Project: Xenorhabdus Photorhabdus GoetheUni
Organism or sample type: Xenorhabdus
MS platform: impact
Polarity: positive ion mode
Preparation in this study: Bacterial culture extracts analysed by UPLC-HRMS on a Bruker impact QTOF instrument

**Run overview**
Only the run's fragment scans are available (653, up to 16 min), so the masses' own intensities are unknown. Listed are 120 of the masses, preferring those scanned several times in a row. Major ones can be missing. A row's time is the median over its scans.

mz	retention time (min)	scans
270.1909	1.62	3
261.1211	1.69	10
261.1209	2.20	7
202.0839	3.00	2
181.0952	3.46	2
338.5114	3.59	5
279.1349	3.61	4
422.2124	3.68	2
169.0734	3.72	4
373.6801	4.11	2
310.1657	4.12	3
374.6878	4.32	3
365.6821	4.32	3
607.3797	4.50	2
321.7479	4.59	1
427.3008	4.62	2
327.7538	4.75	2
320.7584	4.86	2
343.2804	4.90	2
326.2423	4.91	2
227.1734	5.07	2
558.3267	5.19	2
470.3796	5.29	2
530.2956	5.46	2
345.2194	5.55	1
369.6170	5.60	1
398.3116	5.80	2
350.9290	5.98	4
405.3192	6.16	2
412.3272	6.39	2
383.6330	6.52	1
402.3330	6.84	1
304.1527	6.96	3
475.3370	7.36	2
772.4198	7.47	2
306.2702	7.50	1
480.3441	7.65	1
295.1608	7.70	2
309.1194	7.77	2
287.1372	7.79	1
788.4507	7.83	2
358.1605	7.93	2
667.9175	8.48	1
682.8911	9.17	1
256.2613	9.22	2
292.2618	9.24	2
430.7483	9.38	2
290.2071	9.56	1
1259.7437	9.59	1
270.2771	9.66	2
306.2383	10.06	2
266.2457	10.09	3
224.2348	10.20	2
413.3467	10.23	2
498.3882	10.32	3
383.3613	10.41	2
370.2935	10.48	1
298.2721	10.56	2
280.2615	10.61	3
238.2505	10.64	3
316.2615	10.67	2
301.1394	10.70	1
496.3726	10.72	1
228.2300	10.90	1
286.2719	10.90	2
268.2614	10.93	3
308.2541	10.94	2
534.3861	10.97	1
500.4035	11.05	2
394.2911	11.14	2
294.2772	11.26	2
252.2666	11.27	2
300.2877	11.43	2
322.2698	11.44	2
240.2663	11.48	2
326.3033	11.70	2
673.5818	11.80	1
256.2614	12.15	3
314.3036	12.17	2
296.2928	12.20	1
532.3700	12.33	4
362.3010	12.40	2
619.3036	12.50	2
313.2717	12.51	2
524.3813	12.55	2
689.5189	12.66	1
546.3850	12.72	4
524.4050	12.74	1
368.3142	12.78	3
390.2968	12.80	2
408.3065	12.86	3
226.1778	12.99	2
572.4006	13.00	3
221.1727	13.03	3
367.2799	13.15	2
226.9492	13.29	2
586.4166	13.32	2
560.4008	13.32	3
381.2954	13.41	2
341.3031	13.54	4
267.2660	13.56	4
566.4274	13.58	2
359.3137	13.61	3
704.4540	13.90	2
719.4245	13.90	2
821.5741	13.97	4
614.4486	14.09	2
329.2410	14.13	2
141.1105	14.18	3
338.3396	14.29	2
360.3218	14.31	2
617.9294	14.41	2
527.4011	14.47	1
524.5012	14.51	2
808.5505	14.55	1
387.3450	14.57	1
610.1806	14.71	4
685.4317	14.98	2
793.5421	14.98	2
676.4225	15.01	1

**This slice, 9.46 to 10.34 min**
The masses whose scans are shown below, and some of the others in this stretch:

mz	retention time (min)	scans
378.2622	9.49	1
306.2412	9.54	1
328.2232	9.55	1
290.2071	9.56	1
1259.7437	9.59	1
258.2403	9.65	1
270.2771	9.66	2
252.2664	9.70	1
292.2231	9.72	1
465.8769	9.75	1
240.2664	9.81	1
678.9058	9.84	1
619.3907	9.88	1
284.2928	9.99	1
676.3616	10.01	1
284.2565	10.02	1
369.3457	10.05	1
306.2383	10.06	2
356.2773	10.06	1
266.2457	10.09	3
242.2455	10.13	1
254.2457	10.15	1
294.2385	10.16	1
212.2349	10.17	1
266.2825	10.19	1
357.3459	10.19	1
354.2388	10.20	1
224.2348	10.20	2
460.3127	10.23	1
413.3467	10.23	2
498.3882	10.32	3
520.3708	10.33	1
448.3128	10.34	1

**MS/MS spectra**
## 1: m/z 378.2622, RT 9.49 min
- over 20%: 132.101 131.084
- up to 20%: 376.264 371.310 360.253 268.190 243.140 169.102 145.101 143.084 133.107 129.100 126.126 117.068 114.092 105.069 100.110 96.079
The ion is C22H36NO4+.
Fragment ions: 96.079 C6H10N+ | 100.110 C6H14N+ | 105.069 C8H9+ | 114.092 C6H12NO+ | 117.068 C9H9+ | 126.126 C8H16N+ | 131.084 C10H11+ | 132.101 C6H14NO2+ | 143.084 C11H11+ | 145.101 C11H13+ | 268.190 C15H26NO3+ | 360.253 C22H34NO3+ (H2O lost)

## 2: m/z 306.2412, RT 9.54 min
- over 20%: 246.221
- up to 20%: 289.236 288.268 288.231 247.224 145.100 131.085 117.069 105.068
The ion is C19H32NO2+.
Fragment ions: 105.068 C8H9+ | 117.069 C9H9+ | 131.085 C10H11+ | 145.100 C11H13+ | 246.221 C17H28N+ (C2H4O2 lost) | 288.231 C19H30NO+ (H2O lost)

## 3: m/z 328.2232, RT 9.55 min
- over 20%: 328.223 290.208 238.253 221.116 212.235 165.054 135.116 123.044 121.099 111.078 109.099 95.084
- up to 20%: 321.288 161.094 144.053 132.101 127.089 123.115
The ion is C19H31NNaO2+. Another ion of the same compound would help confirm this.

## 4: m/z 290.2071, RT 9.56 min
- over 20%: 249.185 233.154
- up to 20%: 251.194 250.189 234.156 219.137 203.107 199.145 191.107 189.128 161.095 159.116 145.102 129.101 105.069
C16H29NNaO2+; most likely C16H29NO2 as [M+Na]+. No structure assigned. Another ion of the same compound would help confirm this.
Fragment ions: 249.185 C16H25O2+

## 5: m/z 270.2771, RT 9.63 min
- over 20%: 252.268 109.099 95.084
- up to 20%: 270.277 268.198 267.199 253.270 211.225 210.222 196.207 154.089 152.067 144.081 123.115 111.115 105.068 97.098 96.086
Ranked ion formulas (unconfirmed): C17H36NO+, score 0.94. If right, neutral C17H35NO, [M+H]+. Under C17H36NO+: fragments: 252.268 C17H34N+, 111.115 C8H15+, 109.099 C8H13+, 95.084 C7H11+. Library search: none.

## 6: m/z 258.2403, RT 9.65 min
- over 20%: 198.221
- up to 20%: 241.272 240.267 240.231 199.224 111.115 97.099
Ranked ion formulas (unconfirmed): C15H32NO2+, score 0.82. If right, neutral C15H31NO2, [M+H]+. Under C15H32NO2+: assigned ions: 240.231 C15H30NO+, 198.221 C13H28N+, 97.099 C7H13+. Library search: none.

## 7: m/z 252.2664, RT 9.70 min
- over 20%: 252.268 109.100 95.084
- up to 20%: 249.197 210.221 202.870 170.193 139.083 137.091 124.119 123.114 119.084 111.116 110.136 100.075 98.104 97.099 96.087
Best ion formula, uncertain: C17H34N+. A better scan would help confirm this.
Fragment ions: 95.084 C7H11+ | 97.099 C7H13+ | 109.100 C8H13+ | 111.116 C8H15+ | 123.114 C9H15+ | 210.221 C14H28N+ (C3H6 lost) | 252.268 C17H34N+ precursor

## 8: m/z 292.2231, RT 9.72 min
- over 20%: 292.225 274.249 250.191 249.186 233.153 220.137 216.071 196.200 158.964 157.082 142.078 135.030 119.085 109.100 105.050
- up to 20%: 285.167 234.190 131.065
The ion is C16H31NNaO2+. Another ion of the same compound would help confirm this. Some main peaks are unassigned, so the spectrum may be mixed.

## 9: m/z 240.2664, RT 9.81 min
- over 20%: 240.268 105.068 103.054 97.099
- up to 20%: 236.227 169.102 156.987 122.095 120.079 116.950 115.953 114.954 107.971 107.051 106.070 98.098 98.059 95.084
Best ion formula, uncertain: C16H34N+. A better scan would help confirm this.

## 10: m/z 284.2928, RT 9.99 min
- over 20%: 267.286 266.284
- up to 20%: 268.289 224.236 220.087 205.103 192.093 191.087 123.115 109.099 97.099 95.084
C18H38NO+; most likely C18H37NO as [M+H]+. No structure assigned.
Ranked candidates for C18H37NO [M+H]+: N-octadecylidenehydroxylamine, CCCCCCCCCCCCCCCCCC=NO, p=0.32 | N-octadecan-2-ylidenehydroxylamine, CCCCCCCCCCCCCCCCC(C)=NO, p=0.13 | other, p=0.55
Fragment ions: 95.084 C7H11+ | 109.099 C8H13+ | 266.284 C18H36N+ (H2O lost)

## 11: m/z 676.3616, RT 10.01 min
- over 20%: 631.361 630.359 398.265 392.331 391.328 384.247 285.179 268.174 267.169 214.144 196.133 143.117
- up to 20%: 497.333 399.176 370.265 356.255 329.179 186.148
Mass differences fit CH2O2 to 630.359. Ranked ion formulas (unconfirmed): C31H54N3O13+, score 0.14. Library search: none.

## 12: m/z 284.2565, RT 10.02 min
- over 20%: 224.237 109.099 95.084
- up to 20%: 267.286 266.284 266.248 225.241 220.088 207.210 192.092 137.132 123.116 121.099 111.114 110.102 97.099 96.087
Best ion formula, uncertain: C17H34NO2+. A better scan would help confirm this.
Fragment ions: 95.084 C7H11+ | 97.099 C7H13+ | 109.099 C8H13+ | 123.116 C9H15+ | 224.237 C15H30N+ (C2H4O2 lost) | 266.248 C17H32NO+ (H2O lost)

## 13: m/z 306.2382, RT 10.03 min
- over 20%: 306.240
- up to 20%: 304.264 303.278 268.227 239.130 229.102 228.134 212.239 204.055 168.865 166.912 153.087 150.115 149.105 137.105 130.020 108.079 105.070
No formula scored well. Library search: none.

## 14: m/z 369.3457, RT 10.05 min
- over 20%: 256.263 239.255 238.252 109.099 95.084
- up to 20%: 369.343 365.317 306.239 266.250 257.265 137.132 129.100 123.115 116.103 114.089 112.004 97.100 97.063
Best ion formula, uncertain: C22H45N2O2+.
Fragment ions: 95.084 C7H11+ | 97.063 C6H9O+ | 97.100 C7H13+ | 109.099 C8H13+ | 114.089 C6H12NO+ | 123.115 C9H15+ | 137.132 C10H17+ | 238.252 C16H32N+ | 256.263 C16H34NO+ | 369.343 C22H45N2O2+ precursor

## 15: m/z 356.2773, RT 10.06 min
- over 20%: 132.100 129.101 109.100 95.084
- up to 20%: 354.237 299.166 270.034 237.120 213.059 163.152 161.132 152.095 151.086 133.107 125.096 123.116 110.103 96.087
Best ion formula, uncertain: C20H38NO4+.
Ranked candidates for C20H34O4 [M+NH4]+: Nuapapuin a methyl ester, COC(=O)C(C)C1CCC(C)(CCC2=C(C)CCCC2(C)C)OO1, p=0.14 | other, p=0.86
Fragment ions: 95.084 C7H11+ | 109.100 C8H13+ | 123.116 C9H15+ | 125.096 C8H13O+ | 132.100 C6H14NO2+ | 161.132 C12H17+

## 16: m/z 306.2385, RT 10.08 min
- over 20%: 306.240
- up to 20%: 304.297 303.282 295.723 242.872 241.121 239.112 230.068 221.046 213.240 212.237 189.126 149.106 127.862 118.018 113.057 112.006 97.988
Best ion formula, uncertain: C17H33NNaO2+. Another ion of the same compound would help confirm this.

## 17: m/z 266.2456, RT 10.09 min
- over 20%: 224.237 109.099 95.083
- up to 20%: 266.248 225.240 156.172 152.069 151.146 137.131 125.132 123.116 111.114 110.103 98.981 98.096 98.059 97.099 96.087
The ion is C17H32NO+.
Fragment ions: 95.083 C7H11+ | 97.099 C7H13+ | 109.099 C8H13+ | 123.116 C9H15+ | 137.131 C10H17+ | 151.146 C11H19+ | 224.237 C15H30N+ (C2H2O lost) | 266.248 C17H32NO+ precursor

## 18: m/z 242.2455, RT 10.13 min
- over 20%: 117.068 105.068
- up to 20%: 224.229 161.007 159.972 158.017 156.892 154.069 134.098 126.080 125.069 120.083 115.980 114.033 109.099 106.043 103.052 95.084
Ranked ion formulas (unconfirmed): C15H32NO+, score 0.31. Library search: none.

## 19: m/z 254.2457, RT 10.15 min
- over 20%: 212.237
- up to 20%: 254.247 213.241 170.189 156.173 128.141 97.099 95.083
C16H32NO+; most likely C16H31NO as [M+H]+. No structure assigned.
Fragment ions: 97.099 C7H13+ | 212.237 C14H30N+ (C2H2O lost) | 254.247 C16H32NO+ precursor

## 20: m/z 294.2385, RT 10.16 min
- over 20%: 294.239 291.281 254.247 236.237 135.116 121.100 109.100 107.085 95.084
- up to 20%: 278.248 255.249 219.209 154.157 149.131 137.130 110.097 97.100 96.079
C18H32NO2+; most likely C18H31NO2 as [M+H]+. No structure assigned.
Fragment ions: 95.084 C7H11+ | 96.079 C6H10N+ | 97.100 C7H13+ | 107.085 C8H11+ | 109.100 C8H13+ | 110.097 C7H12N+ | 121.100 C9H13+ | 135.116 C10H15+ | 137.130 C10H17+ | 149.131 C11H17+ | 154.157 C10H20N+ | 219.209 C16H27+ (C2H5NO2 lost) | 236.237 C16H30N+ (C2H2O2 lost) | 294.239 C18H32NO2+ precursor

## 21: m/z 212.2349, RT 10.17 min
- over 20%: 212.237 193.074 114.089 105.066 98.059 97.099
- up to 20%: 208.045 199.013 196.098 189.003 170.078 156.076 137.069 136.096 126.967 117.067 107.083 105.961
Fragments with one fitting formula: 97.099 C7H13+. No formula scored well. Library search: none.

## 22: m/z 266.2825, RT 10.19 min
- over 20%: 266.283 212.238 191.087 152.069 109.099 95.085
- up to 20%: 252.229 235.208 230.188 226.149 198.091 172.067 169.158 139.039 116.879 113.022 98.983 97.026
Best ion formula, uncertain: C18H36N+. Some main peaks are unassigned, so the spectrum may be mixed.

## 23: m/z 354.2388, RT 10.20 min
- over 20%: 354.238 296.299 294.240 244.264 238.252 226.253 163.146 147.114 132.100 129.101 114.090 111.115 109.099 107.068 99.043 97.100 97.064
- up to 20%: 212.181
Fragments with one fitting formula: 111.115 C8H15+, 107.068 C4H11O3+, 97.100 C7H13+. Ranked ion formulas (unconfirmed): C16H37NO5P+, score 0.18. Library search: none.

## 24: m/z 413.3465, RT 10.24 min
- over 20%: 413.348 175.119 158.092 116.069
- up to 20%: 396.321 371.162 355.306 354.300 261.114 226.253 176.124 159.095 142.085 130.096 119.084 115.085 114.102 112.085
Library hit: C16:0 N-Acyl Arginine; C22H44N4O3; [M+H]+; CCCCCCCCCCCCCCCC(=O)NC(CCCN=C(N)N)C(=O)O. Chain isomers are possible.
Fragment ions: 112.085 C5H10N3+ | 114.102 C5H12N3+ | 115.085 C5H11N2O+ | 116.069 C5H10NO2+ | 130.096 C5H12N3O+ | 158.092 C6H12N3O2+ | 354.300 C21H40NO3+ (CH5N3 lost) | 355.306 C19H39N4O2+ (C3H6O lost) | 396.321 C22H42N3O3+ (NH3 lost) | 413.348 C22H45N4O3+ precursor

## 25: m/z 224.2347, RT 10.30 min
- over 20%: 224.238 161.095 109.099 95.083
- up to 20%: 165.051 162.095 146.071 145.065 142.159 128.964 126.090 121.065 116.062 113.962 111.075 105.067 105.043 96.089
Best ion formula, uncertain: C15H30N+.
Fragment ions: 95.083 C7H11+ | 109.099 C8H13+ | 142.159 C9H20N+ (C6H10 lost) | 224.238 C15H30N+ precursor

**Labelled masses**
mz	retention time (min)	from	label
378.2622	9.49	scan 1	C22H36NO4+
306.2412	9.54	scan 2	C19H32NO2+
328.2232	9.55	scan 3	probably C19H31NNaO2+
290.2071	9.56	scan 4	probably C16H29NO2 [M+Na]+
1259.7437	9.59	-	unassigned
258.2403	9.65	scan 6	unassigned
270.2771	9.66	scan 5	unassigned
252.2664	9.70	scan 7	tentatively C17H34N+
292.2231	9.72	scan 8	probably C16H31NNaO2+ (the spectrum may be mixed)
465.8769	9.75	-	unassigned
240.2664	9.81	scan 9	tentatively C16H34N+
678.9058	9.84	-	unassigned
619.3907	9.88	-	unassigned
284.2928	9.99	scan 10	probably C18H37NO [M+H]+
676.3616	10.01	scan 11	unassigned
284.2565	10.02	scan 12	tentatively C17H34NO2+
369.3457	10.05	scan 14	tentatively C22H45N2O2+
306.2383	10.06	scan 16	tentatively C17H33NNaO2+
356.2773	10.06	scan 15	tentatively C20H38NO4+
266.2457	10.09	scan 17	C17H32NO+
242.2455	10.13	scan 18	unassigned
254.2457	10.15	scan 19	probably C16H31NO [M+H]+
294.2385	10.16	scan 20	probably C18H31NO2 [M+H]+
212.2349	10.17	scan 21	unassigned
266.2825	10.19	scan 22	tentatively C18H36N+ (the spectrum may be mixed)
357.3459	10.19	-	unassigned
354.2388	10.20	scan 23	unassigned
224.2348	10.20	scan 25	tentatively C15H30N+
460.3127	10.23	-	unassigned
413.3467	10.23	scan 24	putatively C16:0 N-Acyl Arginine or an isomer, C22H44N4O3 [M+H]+
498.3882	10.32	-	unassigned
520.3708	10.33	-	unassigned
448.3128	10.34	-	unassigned